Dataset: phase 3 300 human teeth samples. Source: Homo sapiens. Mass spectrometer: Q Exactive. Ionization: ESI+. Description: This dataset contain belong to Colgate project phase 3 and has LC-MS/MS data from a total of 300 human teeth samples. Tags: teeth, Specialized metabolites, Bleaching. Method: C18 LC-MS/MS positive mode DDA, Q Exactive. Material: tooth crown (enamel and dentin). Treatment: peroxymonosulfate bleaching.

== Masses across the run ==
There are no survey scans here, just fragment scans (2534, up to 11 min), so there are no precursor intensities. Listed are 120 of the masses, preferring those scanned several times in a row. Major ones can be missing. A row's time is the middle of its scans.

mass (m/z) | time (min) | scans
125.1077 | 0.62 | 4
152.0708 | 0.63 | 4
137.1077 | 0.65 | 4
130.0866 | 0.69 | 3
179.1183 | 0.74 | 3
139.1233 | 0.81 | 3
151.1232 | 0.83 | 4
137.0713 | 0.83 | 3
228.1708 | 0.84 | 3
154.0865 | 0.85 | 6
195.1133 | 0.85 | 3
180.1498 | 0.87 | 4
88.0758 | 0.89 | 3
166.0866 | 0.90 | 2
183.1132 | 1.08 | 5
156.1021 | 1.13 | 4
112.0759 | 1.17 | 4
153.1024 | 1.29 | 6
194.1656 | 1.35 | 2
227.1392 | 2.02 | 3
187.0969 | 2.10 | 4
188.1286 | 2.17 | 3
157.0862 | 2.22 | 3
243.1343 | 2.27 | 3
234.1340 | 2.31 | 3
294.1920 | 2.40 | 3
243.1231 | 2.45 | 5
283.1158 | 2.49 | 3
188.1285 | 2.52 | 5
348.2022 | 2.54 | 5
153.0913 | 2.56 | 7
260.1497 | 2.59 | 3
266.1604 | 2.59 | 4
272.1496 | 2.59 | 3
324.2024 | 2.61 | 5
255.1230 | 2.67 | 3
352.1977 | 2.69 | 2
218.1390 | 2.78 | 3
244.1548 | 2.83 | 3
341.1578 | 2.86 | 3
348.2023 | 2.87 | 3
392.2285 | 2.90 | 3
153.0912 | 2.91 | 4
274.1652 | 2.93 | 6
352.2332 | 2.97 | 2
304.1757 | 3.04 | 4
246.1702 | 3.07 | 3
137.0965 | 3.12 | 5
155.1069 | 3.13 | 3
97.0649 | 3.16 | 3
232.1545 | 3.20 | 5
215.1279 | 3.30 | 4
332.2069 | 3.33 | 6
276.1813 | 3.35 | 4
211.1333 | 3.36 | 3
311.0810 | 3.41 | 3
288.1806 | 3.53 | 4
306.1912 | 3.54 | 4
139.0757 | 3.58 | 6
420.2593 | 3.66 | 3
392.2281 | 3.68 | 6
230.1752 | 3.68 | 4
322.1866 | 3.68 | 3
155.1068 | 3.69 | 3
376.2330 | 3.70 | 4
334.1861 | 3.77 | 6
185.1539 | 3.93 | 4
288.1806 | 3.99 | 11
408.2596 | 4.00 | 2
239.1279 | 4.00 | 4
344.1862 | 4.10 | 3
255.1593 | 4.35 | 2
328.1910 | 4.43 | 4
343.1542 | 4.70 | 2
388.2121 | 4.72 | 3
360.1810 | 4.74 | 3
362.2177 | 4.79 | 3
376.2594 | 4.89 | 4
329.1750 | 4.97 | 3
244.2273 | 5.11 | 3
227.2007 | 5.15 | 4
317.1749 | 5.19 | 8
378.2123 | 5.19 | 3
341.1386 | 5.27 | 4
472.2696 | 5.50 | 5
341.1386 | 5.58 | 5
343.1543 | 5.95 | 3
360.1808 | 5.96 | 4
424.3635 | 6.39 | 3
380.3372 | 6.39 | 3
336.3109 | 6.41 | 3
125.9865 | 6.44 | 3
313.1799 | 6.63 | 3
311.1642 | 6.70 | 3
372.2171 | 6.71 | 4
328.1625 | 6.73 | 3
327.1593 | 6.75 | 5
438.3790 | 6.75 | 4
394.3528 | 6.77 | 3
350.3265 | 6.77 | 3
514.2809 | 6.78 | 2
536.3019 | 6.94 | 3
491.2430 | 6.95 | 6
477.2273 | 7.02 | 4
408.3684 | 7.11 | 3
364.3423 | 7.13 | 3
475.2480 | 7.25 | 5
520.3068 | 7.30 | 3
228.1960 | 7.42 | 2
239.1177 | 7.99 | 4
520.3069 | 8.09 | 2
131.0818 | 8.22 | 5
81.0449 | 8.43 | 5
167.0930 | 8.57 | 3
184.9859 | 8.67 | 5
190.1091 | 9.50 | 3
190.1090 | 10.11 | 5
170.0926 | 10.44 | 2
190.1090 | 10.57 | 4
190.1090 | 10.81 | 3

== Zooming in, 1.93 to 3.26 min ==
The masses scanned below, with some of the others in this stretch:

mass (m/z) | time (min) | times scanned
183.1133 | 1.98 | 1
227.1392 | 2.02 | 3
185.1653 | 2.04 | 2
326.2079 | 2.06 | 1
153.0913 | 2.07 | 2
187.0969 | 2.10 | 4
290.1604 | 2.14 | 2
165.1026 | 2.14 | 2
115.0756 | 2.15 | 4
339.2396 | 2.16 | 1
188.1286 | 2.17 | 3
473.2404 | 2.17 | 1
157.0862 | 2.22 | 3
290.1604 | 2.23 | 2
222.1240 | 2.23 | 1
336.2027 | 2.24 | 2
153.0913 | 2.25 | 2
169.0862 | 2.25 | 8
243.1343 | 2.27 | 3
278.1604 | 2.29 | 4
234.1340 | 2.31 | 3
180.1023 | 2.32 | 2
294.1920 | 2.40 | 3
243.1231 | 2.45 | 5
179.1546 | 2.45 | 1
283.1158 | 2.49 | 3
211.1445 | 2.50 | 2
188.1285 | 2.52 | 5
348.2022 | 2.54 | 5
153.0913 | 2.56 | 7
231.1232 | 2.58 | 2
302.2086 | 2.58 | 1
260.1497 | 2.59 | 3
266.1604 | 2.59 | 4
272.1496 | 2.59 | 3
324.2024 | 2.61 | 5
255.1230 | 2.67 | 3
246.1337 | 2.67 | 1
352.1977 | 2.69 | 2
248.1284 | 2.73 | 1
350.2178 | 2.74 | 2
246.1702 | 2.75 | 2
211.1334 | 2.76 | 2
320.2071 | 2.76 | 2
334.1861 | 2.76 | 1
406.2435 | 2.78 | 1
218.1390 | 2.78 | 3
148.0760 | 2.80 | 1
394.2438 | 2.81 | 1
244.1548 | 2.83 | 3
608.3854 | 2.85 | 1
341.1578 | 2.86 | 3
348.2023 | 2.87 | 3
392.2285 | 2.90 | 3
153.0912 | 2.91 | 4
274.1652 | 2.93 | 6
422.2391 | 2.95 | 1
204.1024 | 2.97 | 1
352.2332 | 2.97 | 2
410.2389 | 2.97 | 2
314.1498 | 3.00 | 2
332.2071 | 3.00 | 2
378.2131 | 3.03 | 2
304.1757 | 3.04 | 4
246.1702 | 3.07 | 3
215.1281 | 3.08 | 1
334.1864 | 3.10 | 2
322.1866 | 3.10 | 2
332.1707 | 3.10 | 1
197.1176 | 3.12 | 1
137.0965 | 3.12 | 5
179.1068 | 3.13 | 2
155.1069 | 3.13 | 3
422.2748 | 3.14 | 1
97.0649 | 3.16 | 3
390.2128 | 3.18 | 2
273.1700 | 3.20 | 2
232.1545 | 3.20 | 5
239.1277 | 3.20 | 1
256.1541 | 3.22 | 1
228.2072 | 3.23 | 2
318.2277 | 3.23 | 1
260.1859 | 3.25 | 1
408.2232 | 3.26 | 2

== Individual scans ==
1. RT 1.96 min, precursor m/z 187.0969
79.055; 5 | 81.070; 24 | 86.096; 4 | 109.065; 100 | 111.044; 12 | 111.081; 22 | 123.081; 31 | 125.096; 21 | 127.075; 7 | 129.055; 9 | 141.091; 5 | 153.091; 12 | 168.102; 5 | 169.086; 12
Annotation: Ion formula C9H15O4+; adduct and structure open.
Fragment ions: m/z 169.086 C9H13O3+ (H2O lost) | m/z 141.091 C8H13O2+ (CH2O2 lost) | m/z 129.055 C6H9O3+ (C3H6O lost) | m/z 127.075 C7H11O2+ (C2H4O2 lost) | m/z 125.096 C8H13O+ (CH2O3 lost) | m/z 111.081 C7H11O+ (C2H4O3 lost) | m/z 111.044 C6H7O2+ (C3H8O2 lost) | m/z 109.065 C7H9O+ (C2H6O3 lost) | m/z 81.070 C6H9+ | m/z 79.055 C6H7+

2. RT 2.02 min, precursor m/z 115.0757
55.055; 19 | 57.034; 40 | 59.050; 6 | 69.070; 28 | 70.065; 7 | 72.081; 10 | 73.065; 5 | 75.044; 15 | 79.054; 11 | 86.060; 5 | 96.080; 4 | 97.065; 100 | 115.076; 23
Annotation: Ion formula C6H11O2+; adduct and structure open.
Fragment ions: m/z 115.076 C6H11O2+ precursor | m/z 97.065 C6H9O+ (H2O lost) | m/z 79.054 C6H7+ (2 H2O lost) | m/z 75.044 C3H7O2+ (C3H4 lost) | m/z 73.065 C4H9O+ (C2H2O lost) | m/z 69.070 C5H9+ (CH2O2 lost) | m/z 59.050 C3H7O+ (C3H4O lost) | m/z 57.034 C3H5O+ (C3H6O lost) | m/z 55.055 C4H7+ (C2H4O2 lost)

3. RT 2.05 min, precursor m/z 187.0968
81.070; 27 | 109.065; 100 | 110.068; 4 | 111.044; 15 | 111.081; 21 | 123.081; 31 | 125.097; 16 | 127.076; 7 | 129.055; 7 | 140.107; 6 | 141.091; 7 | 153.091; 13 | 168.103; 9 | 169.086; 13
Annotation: Ion formula C9H15O4+; adduct and structure open.
Fragment ions: m/z 169.086 C9H13O3+ (H2O lost) | m/z 141.091 C8H13O2+ (CH2O2 lost) | m/z 129.055 C6H9O3+ (C3H6O lost) | m/z 127.076 C7H11O2+ (C2H4O2 lost) | m/z 125.097 C8H13O+ (CH2O3 lost) | m/z 111.081 C7H11O+ (C2H4O3 lost) | m/z 111.044 C6H7O2+ (C3H8O2 lost) | m/z 109.065 C7H9O+ (C2H6O3 lost) | m/z 81.070 C6H9+

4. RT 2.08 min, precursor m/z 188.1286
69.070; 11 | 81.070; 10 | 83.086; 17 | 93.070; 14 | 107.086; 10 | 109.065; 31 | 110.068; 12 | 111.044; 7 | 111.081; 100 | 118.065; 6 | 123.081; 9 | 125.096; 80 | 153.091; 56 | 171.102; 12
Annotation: Ion formula C9H18NO3+; adduct and structure open. Likely class: Lactones.
Fragment ions: m/z 171.102 C9H15O3+ (NH3 lost) | m/z 153.091 C9H13O2+ (H2O + NH3 lost) | m/z 125.096 C8H13O+ (CH5NO2 lost) | m/z 111.081 C7H11O+ (C2H7NO2 lost) | m/z 111.044 C6H7O2+ | m/z 109.065 C7H9O+ | m/z 107.086 C8H11+ | m/z 93.070 C7H9+ | m/z 83.086 C6H11+ | m/z 81.070 C6H9+ | m/z 69.070 C5H9+

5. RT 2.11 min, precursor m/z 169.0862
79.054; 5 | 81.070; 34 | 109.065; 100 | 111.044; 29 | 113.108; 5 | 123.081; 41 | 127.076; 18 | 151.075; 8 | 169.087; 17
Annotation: Ion formula C9H13O3+; adduct and structure open.
Fragment ions: m/z 169.087 C9H13O3+ precursor | m/z 151.075 C9H11O2+ (H2O lost) | m/z 127.076 C7H11O2+ (C2H2O lost) | m/z 111.044 C6H7O2+ (C3H6O lost) | m/z 109.065 C7H9O+ (C2H4O2 lost) | m/z 81.070 C6H9+ (C3H4O3 lost) | m/z 79.054 C6H7+ (C3H6O3 lost)

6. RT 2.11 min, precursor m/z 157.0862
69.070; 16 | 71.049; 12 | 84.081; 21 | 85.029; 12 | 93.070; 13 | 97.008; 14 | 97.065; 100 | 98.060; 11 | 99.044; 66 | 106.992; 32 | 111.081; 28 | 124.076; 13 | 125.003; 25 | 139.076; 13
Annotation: Mass differences fit H2O to 139.076, CH2O2 to 111.081, C2H4O2 to 97.065, CH2O2 + H2O to 93.070. Small ions: 139.076 C8H11O2+, 111.081 C7H11O+, 99.044 C5H7O2+, 98.060 C5H8NO+, 97.065 C6H9O+, 93.070 C7H9+, 85.029 C4H5O2+, 84.081 C5H10N+, 71.049 C4H7O+, 69.070 C5H9+. Possible markers: 84.081 (lysine or pipecolate immonium). No confident formula. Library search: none.

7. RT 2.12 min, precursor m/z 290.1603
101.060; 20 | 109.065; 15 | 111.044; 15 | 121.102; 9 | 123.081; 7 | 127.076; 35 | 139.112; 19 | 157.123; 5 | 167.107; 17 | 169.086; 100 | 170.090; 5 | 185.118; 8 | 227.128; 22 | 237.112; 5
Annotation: Likely formula C13H20O6 ([M+NH4]+, ion C13H24NO6+).
Fragment ions: m/z 237.112 C13H17O4+ (2 H2O + NH3 lost) | m/z 227.128 C12H19O4+ (CH5NO2 lost) | m/z 185.118 C10H17O3+ | m/z 169.086 C9H13O3+ | m/z 167.107 C10H15O2+ | m/z 157.123 C9H17O2+ | m/z 139.112 C9H15O+ | m/z 127.076 C7H11O2+ | m/z 121.102 C9H13+ | m/z 111.044 C6H7O2+ | m/z 109.065 C7H9O+ | m/z 101.060 C5H9O2+
Possible structures for C13H20O6 [M+NH4]+ (probability): 6,8-dioxotridecanedioic acid, O=C(O)CCCCC(=O)CC(=O)CCCCC(=O)O 5% | CCC1CC(=O)OC(C)CC(=O)OC(C)CC(=O)O1 3% | CC(C)(CC(=O)CC(=O)CC(C)(C)C(=O)O)C(=O)O (in silico) 3% | other 89%

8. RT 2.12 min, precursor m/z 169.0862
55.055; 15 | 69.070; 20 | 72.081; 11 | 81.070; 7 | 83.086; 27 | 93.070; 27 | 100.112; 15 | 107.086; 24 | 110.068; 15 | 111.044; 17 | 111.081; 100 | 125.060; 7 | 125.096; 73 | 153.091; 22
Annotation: Ion formula C9H13O3+; adduct and structure open.
Fragment ions: m/z 125.096 C8H13O+ (CO2 lost) | m/z 125.060 C7H9O2+ (C2H4O lost) | m/z 111.081 C7H11O+ (C2H2O2 lost) | m/z 111.044 C6H7O2+ (C3H6O lost) | m/z 107.086 C8H11+ (CH2O3 lost) | m/z 93.070 C7H9+ (C2H4O3 lost) | m/z 83.086 C6H11+ (C3H2O3 lost) | m/z 81.070 C6H9+ (C3H4O3 lost) | m/z 69.070 C5H9+ | m/z 55.055 C4H7+

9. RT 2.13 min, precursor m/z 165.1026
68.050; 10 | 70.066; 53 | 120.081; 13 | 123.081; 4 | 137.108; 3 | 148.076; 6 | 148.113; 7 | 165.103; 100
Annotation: Ion formula C9H13N2O+; adduct and structure open.
Fragment ions: m/z 165.103 C9H13N2O+ precursor | m/z 148.076 C9H10NO+ (NH3 lost) | m/z 137.108 C8H13N2+ (CO lost) | m/z 120.081 C8H10N+ (CH3NO lost) | m/z 70.066 C4H8N+ (C5H5NO lost) | m/z 68.050 C4H6N+ (C5H7NO lost)

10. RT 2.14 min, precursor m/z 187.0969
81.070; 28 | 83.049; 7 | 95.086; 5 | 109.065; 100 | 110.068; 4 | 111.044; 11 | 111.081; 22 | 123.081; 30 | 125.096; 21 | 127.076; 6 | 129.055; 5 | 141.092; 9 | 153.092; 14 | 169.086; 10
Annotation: Ion formula C9H15O4+; adduct and structure open.
Fragment ions: m/z 169.086 C9H13O3+ (H2O lost) | m/z 141.092 C8H13O2+ (CH2O2 lost) | m/z 129.055 C6H9O3+ (C3H6O lost) | m/z 127.076 C7H11O2+ (C2H4O2 lost) | m/z 125.096 C8H13O+ (CH2O3 lost) | m/z 111.081 C7H11O+ (C2H4O3 lost) | m/z 111.044 C6H7O2+ (C3H8O2 lost) | m/z 109.065 C7H9O+ (C2H6O3 lost) | m/z 95.086 C7H11+ (C2H4O4 lost) | m/z 83.049 C5H7O+ | m/z 81.070 C6H9+

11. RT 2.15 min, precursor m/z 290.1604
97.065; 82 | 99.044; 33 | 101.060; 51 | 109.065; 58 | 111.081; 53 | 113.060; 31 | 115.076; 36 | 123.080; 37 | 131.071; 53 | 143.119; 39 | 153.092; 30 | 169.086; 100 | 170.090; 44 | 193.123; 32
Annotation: Ion formula C13H24NO6+; adduct and structure open.
Fragment ions: m/z 193.123 C12H17O2+ | m/z 169.086 C9H13O3+ | m/z 153.092 C9H13O2+ | m/z 131.071 C6H11O3+ | m/z 115.076 C6H11O2+ | m/z 113.060 C6H9O2+ | m/z 111.081 C7H11O+ | m/z 109.065 C7H9O+ | m/z 101.060 C5H9O2+ | m/z 99.044 C5H7O2+ | m/z 97.065 C6H9O+

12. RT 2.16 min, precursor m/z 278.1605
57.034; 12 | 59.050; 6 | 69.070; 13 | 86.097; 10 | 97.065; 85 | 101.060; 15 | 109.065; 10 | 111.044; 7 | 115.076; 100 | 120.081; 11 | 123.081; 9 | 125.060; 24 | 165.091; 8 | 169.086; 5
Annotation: Likely formula C12H20O6 ([M+NH4]+, ion C12H24NO6+).
Fragment ions: m/z 169.086 C9H13O3+ | m/z 165.091 C10H13O2+ | m/z 125.060 C7H9O2+ | m/z 115.076 C6H11O2+ | m/z 111.044 C6H7O2+ | m/z 109.065 C7H9O+ | m/z 101.060 C5H9O2+ | m/z 97.065 C6H9O+ | m/z 69.070 C5H9+ | m/z 59.050 C3H7O+ | m/z 57.034 C3H5O+

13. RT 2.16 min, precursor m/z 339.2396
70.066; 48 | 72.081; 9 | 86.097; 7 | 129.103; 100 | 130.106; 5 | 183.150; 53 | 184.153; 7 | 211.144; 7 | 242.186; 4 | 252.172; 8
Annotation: Likely formula C17H30N4O3 ([M+H]+, ion C17H31N4O3+). Likely class: Carboxylic acids and derivatives.
Fragment ions: m/z 252.172 C13H22N3O2+ (C4H9NO lost) | m/z 242.186 C12H24N3O2+ (C5H7NO lost) | m/z 183.150 C10H19N2O+ | m/z 129.103 C6H13N2O+ | m/z 86.097 C5H12N+ | m/z 72.081 C4H10N+ | m/z 70.066 C4H8N+

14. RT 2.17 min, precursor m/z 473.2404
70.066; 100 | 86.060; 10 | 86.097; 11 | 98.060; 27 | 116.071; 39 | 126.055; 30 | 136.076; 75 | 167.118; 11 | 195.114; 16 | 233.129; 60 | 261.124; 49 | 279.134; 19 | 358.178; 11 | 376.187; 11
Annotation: Likely formula C24H32N4O6 ([M+H]+, ion C24H33N4O6+). Likely class: Polypeptides.
Fragment ions: m/z 376.187 C19H26N3O5+ (C5H7NO lost) | m/z 358.178 C19H24N3O4+ | m/z 279.134 C14H19N2O4+ | m/z 261.124 C14H17N2O3+ | m/z 233.129 C13H17N2O2+ | m/z 195.114 C10H15N2O2+ | m/z 167.118 C9H15N2O+ | m/z 136.076 C8H10NO+ | m/z 126.055 C6H8NO2+ | m/z 116.071 C5H10NO2+ | m/z 98.060 C5H8NO+ | m/z 86.097 C5H12N+ | m/z 86.060 C4H8NO+ | m/z 70.066 C4H8N+
Possible structures for C24H32N4O6 [M+H]+ (probability): O=C(O)C1CCCN1C(=O)C(Cc1ccc(O)cc1)NC(=O)C1CCCN1C(=O)C1CCCN1 (in silico) 13% | other 87%

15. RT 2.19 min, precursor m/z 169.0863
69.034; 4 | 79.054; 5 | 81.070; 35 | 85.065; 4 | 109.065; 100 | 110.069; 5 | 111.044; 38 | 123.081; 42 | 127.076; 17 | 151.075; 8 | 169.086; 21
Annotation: Ion formula C9H13O3+; adduct and structure open.
Fragment ions: m/z 169.086 C9H13O3+ precursor | m/z 151.075 C9H11O2+ (H2O lost) | m/z 127.076 C7H11O2+ (C2H2O lost) | m/z 111.044 C6H7O2+ (C3H6O lost) | m/z 109.065 C7H9O+ (C2H4O2 lost) | m/z 85.065 C5H9O+ (C4H4O2 lost) | m/z 81.070 C6H9+ (C3H4O3 lost) | m/z 79.054 C6H7+ (C3H6O3 lost) | m/z 69.034 C4H5O+

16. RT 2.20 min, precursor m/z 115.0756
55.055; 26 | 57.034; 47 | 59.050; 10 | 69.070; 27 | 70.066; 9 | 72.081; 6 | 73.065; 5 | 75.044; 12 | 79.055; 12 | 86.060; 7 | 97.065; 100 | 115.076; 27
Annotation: Ion formula C6H11O2+; adduct and structure open.
Fragment ions: m/z 115.076 C6H11O2+ precursor | m/z 97.065 C6H9O+ (H2O lost) | m/z 79.055 C6H7+ (2 H2O lost) | m/z 75.044 C3H7O2+ (C3H4 lost) | m/z 73.065 C4H9O+ (C2H2O lost) | m/z 69.070 C5H9+ (CH2O2 lost) | m/z 59.050 C3H7O+ (C3H4O lost) | m/z 57.034 C3H5O+ (C3H6O lost) | m/z 55.055 C4H7+ (C2H4O2 lost)

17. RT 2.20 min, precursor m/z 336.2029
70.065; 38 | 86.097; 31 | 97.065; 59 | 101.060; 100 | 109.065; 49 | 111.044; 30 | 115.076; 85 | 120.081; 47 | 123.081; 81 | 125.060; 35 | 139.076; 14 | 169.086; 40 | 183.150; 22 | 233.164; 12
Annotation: Ion formula C15H30NO7+; adduct and structure open.
Fragment ions: m/z 169.086 C9H13O3+ | m/z 139.076 C8H11O2+ | m/z 125.060 C7H9O2+ | m/z 115.076 C6H11O2+ | m/z 111.044 C6H7O2+ | m/z 109.065 C7H9O+ | m/z 101.060 C5H9O2+ | m/z 97.065 C6H9O+

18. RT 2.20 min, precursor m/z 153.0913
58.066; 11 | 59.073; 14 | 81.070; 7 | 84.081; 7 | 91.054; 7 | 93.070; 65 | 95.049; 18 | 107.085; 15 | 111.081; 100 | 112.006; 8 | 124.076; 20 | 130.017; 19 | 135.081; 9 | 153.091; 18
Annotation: Ion formula C9H13O2+; adduct and structure open.
Fragment ions: m/z 153.091 C9H13O2+ precursor | m/z 135.081 C9H11O+ (H2O lost) | m/z 111.081 C7H11O+ (C2H2O lost) | m/z 107.085 C8H11+ (CH2O2 lost) | m/z 95.049 C6H7O+ (C3H6O lost) | m/z 93.070 C7H9+ (C2H4O2 lost) | m/z 91.054 C7H7+ (C2H6O2 lost) | m/z 81.070 C6H9+ (C3H4O2 lost)

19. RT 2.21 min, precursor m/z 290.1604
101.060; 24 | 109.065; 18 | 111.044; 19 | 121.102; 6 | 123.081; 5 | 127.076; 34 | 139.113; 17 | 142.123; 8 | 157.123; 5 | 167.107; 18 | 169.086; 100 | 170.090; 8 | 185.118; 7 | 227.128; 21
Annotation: Likely formula C13H20O6 ([M+NH4]+, ion C13H24NO6+).
Fragment ions: m/z 227.128 C12H19O4+ (CH5NO2 lost) | m/z 185.118 C10H17O3+ | m/z 169.086 C9H13O3+ | m/z 167.107 C10H15O2+ | m/z 157.123 C9H17O2+ | m/z 139.113 C9H15O+ | m/z 127.076 C7H11O2+ | m/z 121.102 C9H13+ | m/z 111.044 C6H7O2+ | m/z 109.065 C7H9O+ | m/z 101.060 C5H9O2+
Possible structures for C13H20O6 [M+NH4]+ (probability): 6,8-dioxotridecanedioic acid, O=C(O)CCCCC(=O)CC(=O)CCCCC(=O)O 5% | CCC1CC(=O)OC(C)CC(=O)OC(C)CC(=O)O1 3% | CC(C)(CC(=O)CC(=O)CC(C)(C)C(=O)O)C(=O)O (in silico) 3% | other 89%

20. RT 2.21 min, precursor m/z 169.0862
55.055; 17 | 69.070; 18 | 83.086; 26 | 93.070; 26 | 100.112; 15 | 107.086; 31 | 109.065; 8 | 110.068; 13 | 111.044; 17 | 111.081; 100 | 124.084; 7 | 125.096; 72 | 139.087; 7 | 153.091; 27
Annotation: Ion formula C9H13O3+; adduct and structure open.
Fragment ions: m/z 125.096 C8H13O+ (CO2 lost) | m/z 111.081 C7H11O+ (C2H2O2 lost) | m/z 111.044 C6H7O2+ (C3H6O lost) | m/z 109.065 C7H9O+ (C2H4O2 lost) | m/z 107.086 C8H11+ (CH2O3 lost) | m/z 93.070 C7H9+ (C2H4O3 lost) | m/z 83.086 C6H11+ (C3H2O3 lost) | m/z 69.070 C5H9+ | m/z 55.055 C4H7+

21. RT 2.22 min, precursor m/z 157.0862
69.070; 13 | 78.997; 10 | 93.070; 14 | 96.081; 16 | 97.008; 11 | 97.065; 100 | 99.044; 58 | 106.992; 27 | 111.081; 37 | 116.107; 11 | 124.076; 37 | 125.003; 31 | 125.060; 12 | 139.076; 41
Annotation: Ion formula C8H13O3+; adduct and structure open.
Fragment ions: m/z 139.076 C8H11O2+ (H2O lost) | m/z 125.060 C7H9O2+ (CH4O lost) | m/z 111.081 C7H11O+ (CH2O2 lost) | m/z 99.044 C5H7O2+ (C3H6O lost) | m/z 97.065 C6H9O+ (C2H4O2 lost) | m/z 93.070 C7H9+ (CH2O2 + H2O lost) | m/z 69.070 C5H9+ (C3H4O3 lost)
Possible structures for C8H12O3 [M+H]+ (probability): Musacin E, CC=CC(O)C1CCC(=O)O1 5% | 3-acetyl-5-ethyloxolan-2-one, CCC1CC(C(C)=O)C(=O)O1 4% | 5-(3-oxobutyl)oxolan-2-one, CC(=O)CCC1CCC(=O)O1 4% | other 87%

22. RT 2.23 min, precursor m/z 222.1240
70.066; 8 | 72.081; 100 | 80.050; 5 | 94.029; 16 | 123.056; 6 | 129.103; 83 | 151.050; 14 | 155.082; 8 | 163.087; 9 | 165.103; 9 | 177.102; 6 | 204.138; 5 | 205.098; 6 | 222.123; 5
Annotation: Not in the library, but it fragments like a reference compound (O=C(NCC(=O)N1CCCC1)Nc1ccc2ccccc2c1) offset by -76.0313 = -C6H4. That gives C11H15N3O2 ([M+H]+). The scaffold is a hypothesis.
Fragment ions: m/z 222.123 C11H16N3O2+ precursor | m/z 155.082 C7H11N2O2+ (C4H5N lost) | m/z 151.050 C7H7N2O2+ (C4H9N lost) | m/z 129.103 C6H13N2O+ (C5H3NO lost) | m/z 123.056 C6H7N2O+ (C5H9NO lost) | m/z 72.081 C4H10N+ | m/z 70.066 C4H8N+

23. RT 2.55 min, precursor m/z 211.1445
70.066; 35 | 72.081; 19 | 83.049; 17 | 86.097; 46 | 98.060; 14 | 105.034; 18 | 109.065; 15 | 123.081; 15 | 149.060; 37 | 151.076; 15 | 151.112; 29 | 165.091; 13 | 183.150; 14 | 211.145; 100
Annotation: Likely formula C11H18N2O2 ([M+H]+, ion C11H19N2O2+).
Fragment ions: m/z 211.145 C11H19N2O2+ precursor | m/z 183.150 C10H19N2O+ (CO lost) | m/z 165.091 C10H13O2+ (CH6N2 lost) | m/z 151.112 C10H15O+ (CH4N2O lost) | m/z 151.076 C9H11O2+ (C2H8N2 lost) | m/z 109.065 C7H9O+ | m/z 105.034 C7H5O+ | m/z 98.060 C5H8NO+ | m/z 86.097 C5H12N+ | m/z 83.049 C5H7O+ | m/z 72.081 C4H10N+ | m/z 70.066 C4H8N+

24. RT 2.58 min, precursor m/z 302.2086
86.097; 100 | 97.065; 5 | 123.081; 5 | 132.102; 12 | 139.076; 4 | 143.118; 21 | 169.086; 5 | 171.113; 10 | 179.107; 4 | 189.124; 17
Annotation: Likely formula C14H27N3O4 ([M+H]+, ion C14H28N3O4+).
Fragment ions: m/z 189.124 C8H17N2O3+ | m/z 179.107 C11H15O2+ | m/z 171.113 C8H15N2O2+ | m/z 169.086 C9H13O3+ | m/z 143.118 C7H15N2O+ | m/z 139.076 C8H11O2+ | m/z 132.102 C6H14NO2+ | m/z 97.065 C6H9O+ | m/z 86.097 C5H12N+

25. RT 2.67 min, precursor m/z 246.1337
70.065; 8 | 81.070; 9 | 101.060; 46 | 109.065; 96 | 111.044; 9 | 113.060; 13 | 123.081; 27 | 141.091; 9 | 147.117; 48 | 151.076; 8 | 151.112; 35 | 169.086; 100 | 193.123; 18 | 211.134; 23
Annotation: Likely formula C11H16O5 ([M+NH4]+, ion C11H20NO5+).
Fragment ions: m/z 169.086 C9H13O3+ (C2H7NO2 lost) | m/z 151.112 C10H15O+ (CH5NO4 lost) | m/z 151.076 C9H11O2+ | m/z 141.091 C8H13O2+ | m/z 113.060 C6H9O2+ | m/z 111.044 C6H7O2+ | m/z 109.065 C7H9O+ | m/z 101.060 C5H9O2+ | m/z 81.070 C6H9+

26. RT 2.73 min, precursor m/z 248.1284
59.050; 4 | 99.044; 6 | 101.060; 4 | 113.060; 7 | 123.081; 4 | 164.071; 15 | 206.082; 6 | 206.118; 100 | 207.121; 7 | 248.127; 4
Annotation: Likely formula C14H17NO3 ([M+H]+, ion C14H18NO3+).
Fragment ions: m/z 248.127 C14H18NO3+ precursor | m/z 206.118 C12H16NO2+ (C2H2O lost) | m/z 206.082 C11H12NO3+ (C3H6 lost) | m/z 164.071 C9H10NO2+ (C5H8O lost) | m/z 113.060 C6H9O2+ | m/z 101.060 C5H9O2+ | m/z 99.044 C5H7O2+ | m/z 59.050 C3H7O+

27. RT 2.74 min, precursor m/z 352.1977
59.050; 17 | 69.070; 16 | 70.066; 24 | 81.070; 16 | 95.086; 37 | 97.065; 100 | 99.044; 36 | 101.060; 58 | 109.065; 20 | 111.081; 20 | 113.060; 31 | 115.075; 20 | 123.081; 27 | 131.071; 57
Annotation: Ion formula C15H30NO8+; adduct and structure open.
Fragment ions: m/z 131.071 C6H11O3+ | m/z 115.075 C6H11O2+ | m/z 113.060 C6H9O2+ | m/z 111.081 C7H11O+ | m/z 109.065 C7H9O+ | m/z 101.060 C5H9O2+ | m/z 99.044 C5H7O2+ | m/z 97.065 C6H9O+ | m/z 95.086 C7H11+ | m/z 81.070 C6H9+ | m/z 69.070 C5H9+ | m/z 59.050 C3H7O+

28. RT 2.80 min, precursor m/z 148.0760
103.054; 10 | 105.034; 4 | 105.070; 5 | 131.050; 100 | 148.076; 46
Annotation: Ion formula C9H10NO+; adduct and structure open. Likely class: Cinnamic acids and derivatives.
Fragment ions: m/z 148.076 C9H10NO+ precursor | m/z 131.050 C9H7O+ (NH3 lost) | m/z 105.070 C8H9+ (HNCO lost) | m/z 105.034 C7H5O+ (C2H5N lost) | m/z 103.054 C8H7+ (CH3NO lost)

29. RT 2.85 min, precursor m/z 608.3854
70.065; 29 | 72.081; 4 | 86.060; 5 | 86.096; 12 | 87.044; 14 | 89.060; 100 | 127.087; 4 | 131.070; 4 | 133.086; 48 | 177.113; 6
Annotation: Ion formula C26H58NO14+; adduct and structure open. Likely class: Organooxygen compounds.
Fragment ions: m/z 177.113 C8H17O4+ | m/z 133.086 C6H13O3+ | m/z 131.070 C6H11O3+ | m/z 89.060 C4H9O2+ | m/z 87.044 C4H7O2+

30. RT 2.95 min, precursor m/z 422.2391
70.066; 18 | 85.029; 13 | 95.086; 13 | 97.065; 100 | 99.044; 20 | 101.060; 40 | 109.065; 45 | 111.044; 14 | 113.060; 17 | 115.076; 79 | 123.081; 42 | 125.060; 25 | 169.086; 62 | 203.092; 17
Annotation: Likely formula C19H32O9 ([M+NH4]+, ion C19H36NO9+).
Fragment ions: m/z 203.092 C9H15O5+ | m/z 169.086 C9H13O3+ | m/z 125.060 C7H9O2+ | m/z 115.076 C6H11O2+ | m/z 113.060 C6H9O2+ | m/z 111.044 C6H7O2+ | m/z 109.065 C7H9O+ | m/z 101.060 C5H9O2+ | m/z 99.044 C5H7O2+ | m/z 97.065 C6H9O+ | m/z 95.086 C7H11+ | m/z 85.029 C4H5O2+

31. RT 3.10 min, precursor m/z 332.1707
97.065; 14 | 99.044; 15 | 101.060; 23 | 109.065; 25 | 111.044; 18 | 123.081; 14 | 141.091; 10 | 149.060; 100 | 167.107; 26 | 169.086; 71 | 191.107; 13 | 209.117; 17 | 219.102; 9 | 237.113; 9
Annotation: Likely formula C15H22O7 ([M+NH4]+, ion C15H26NO7+).
Fragment ions: m/z 237.113 C13H17O4+ | m/z 219.102 C13H15O3+ | m/z 209.117 C12H17O3+ | m/z 191.107 C12H15O2+ | m/z 169.086 C9H13O3+ | m/z 167.107 C10H15O2+ | m/z 149.060 C9H9O2+ | m/z 141.091 C8H13O2+ | m/z 111.044 C6H7O2+ | m/z 109.065 C7H9O+ | m/z 101.060 C5H9O2+ | m/z 99.044 C5H7O2+ | m/z 97.065 C6H9O+

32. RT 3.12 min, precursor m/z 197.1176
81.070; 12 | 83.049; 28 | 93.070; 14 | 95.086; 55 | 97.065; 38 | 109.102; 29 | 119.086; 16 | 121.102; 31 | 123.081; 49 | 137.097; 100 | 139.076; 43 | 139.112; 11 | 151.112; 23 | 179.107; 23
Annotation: The ion is best explained as C11H17O3+.
Fragment ions: m/z 179.107 C11H15O2+ (H2O lost) | m/z 151.112 C10H15O+ (CH2O2 lost) | m/z 139.112 C9H15O+ (C2H2O2 lost) | m/z 139.076 C8H11O2+ (C3H6O lost) | m/z 137.097 C9H13O+ (C2H4O2 lost) | m/z 121.102 C9H13+ (C2H4O3 lost) | m/z 119.086 C9H11+ (C2H6O3 lost) | m/z 109.102 C8H13+ (C3H4O3 lost) | m/z 97.065 C6H9O+ | m/z 95.086 C7H11+ | m/z 93.070 C7H9+ | m/z 83.049 C5H7O+ | m/z 81.070 C6H9+

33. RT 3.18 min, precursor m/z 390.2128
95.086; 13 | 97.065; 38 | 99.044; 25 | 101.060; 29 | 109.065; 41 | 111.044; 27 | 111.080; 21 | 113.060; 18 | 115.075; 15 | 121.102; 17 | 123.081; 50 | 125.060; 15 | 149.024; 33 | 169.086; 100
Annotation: Ion formula C18H32NO8+; adduct and structure open.
Fragment ions: m/z 169.086 C9H13O3+ | m/z 149.024 C8H5O3+ | m/z 125.060 C7H9O2+ | m/z 121.102 C9H13+ | m/z 115.075 C6H11O2+ | m/z 113.060 C6H9O2+ | m/z 111.080 C7H11O+ | m/z 111.044 C6H7O2+ | m/z 109.065 C7H9O+ | m/z 101.060 C5H9O2+ | m/z 99.044 C5H7O2+ | m/z 97.065 C6H9O+ | m/z 95.086 C7H11+

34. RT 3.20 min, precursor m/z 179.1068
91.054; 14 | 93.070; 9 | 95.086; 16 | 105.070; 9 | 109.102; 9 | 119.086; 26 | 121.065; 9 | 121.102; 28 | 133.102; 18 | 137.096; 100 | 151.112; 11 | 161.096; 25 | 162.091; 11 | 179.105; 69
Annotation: [M+H]+ of C11H14O2; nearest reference C=CCc1cc(OC)c(O)cc1C, or a close isomer.
Fragment ions: m/z 161.096 C11H13O+ (H2O lost) | m/z 151.112 C10H15O+ (CO lost) | m/z 137.096 C9H13O+ (C2H2O lost) | m/z 133.102 C10H13+ (CH2O2 lost) | m/z 121.102 C9H13+ (C2H2O2 lost) | m/z 121.065 C8H9O+ (C3H6O lost) | m/z 119.086 C9H11+ (C2H4O2 lost) | m/z 109.102 C8H13+ (C3H2O2 lost) | m/z 105.070 C8H9+ (C3H6O2 lost) | m/z 93.070 C7H9+ (C4H6O2 lost) | m/z 91.054 C7H7+ (C4H8O2 lost)

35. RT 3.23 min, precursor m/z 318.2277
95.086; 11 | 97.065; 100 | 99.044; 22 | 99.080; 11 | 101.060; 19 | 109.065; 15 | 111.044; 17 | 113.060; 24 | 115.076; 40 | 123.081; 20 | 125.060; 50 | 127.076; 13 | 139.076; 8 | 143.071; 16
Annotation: Ion formula C16H32NO5+; adduct and structure open.
Fragment ions: m/z 143.071 C7H11O3+ | m/z 139.076 C8H11O2+ | m/z 127.076 C7H11O2+ | m/z 125.060 C7H9O2+ | m/z 115.076 C6H11O2+ | m/z 113.060 C6H9O2+ | m/z 111.044 C6H7O2+ | m/z 109.065 C7H9O+ | m/z 101.060 C5H9O2+ | m/z 99.080 C6H11O+ | m/z 99.044 C5H7O2+ | m/z 97.065 C6H9O+ | m/z 95.086 C7H11+

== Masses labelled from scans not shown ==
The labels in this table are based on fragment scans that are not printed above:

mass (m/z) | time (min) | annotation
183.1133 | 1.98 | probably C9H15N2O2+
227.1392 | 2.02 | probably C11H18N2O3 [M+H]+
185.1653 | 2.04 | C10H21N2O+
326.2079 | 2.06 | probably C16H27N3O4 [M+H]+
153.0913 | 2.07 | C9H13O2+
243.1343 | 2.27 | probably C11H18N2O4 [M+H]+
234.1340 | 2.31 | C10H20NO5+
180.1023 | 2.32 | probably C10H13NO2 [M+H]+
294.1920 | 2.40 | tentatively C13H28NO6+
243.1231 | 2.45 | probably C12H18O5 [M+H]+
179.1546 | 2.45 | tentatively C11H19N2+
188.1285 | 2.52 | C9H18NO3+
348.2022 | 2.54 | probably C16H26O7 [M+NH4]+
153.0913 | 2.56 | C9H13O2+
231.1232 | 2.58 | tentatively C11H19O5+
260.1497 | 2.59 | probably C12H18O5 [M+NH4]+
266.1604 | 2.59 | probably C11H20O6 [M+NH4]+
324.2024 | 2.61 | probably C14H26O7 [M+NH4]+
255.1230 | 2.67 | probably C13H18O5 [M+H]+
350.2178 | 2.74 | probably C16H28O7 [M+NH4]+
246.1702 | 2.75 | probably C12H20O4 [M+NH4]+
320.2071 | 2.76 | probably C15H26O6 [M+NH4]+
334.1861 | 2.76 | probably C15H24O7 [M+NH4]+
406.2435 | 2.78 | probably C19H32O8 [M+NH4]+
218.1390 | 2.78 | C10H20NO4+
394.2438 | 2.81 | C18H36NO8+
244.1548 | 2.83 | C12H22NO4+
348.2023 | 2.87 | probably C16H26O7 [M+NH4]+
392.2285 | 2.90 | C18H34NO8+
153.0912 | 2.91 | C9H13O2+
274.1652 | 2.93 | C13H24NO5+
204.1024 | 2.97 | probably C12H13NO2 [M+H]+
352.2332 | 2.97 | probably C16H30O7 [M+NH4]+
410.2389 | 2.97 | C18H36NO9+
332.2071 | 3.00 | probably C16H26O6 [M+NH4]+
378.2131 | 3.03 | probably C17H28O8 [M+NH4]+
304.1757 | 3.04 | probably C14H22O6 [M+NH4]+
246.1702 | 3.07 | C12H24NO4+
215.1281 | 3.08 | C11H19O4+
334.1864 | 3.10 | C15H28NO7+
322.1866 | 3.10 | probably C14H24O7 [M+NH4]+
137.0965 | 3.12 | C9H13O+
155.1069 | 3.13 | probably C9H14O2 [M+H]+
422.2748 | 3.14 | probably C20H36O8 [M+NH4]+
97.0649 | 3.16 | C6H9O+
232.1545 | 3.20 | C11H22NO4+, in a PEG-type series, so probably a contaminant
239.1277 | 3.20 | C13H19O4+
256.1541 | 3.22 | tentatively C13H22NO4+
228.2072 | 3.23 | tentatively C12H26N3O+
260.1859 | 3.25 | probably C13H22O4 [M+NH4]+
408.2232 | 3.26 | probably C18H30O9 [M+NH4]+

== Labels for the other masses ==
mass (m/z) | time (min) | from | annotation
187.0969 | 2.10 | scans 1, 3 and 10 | C9H15O4+
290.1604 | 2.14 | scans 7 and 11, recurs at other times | probably C13H20O6 [M+NH4]+ (perhaps background, or a peak's tail)
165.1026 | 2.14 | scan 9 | C9H13N2O+
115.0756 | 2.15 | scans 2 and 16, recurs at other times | C6H11O2+ (perhaps background, or a peak's tail)
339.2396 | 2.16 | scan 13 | probably C17H30N4O3 [M+H]+
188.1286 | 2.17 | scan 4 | C9H18NO3+
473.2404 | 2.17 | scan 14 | probably C24H32N4O6 [M+H]+
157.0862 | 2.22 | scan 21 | C8H13O3+
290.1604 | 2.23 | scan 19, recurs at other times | probably C13H20O6 [M+NH4]+ (perhaps background, or a peak's tail)
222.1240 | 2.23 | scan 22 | probably C11H15N3O2 [M+H]+
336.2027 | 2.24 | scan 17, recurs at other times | C15H30NO7+ (perhaps background, or a peak's tail)
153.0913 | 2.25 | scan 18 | C9H13O2+
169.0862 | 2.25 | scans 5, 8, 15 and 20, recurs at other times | C9H13O3+ (perhaps background, or a peak's tail)
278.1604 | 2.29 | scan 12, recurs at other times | probably C12H20O6 [M+NH4]+ (perhaps background, or a peak's tail)
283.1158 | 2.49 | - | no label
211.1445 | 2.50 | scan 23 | probably C11H18N2O2 [M+H]+
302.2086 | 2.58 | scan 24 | probably C14H27N3O4 [M+H]+
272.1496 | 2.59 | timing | probably [M+NH4]+ of the molecule that gives 255.1230 (C13H18O5)
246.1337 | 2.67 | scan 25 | probably C11H16O5 [M+NH4]+
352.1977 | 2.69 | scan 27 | C15H30NO8+
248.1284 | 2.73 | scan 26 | probably C14H17NO3 [M+H]+
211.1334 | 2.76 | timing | probably [M+H-H2O]+ of the molecule that gives 246.1702 (C12H20O4)
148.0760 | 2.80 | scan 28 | C9H10NO+
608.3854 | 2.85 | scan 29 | C26H58NO14+
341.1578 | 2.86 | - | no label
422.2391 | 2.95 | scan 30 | probably C19H32O9 [M+NH4]+
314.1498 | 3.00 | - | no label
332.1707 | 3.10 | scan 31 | probably C15H22O7 [M+NH4]+
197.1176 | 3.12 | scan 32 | C11H17O3+
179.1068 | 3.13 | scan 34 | tentatively C=CCc1cc(OC)c(O)cc1C or an isomer, C11H14O2 [M+H]+
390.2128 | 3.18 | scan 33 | C18H32NO8+
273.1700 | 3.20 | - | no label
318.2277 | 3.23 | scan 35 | C16H32NO5+

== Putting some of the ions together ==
- At 2.67 min, 2 masses probably come from one molecule, C13H18O5: 255.1230 [M+H]+ and 272.1496 [M+NH4]+.
- At 2.75 min, 2 masses probably come from one molecule, C12H20O4: 246.1702 [M+NH4]+ and 211.1334 [M+H-H2O]+.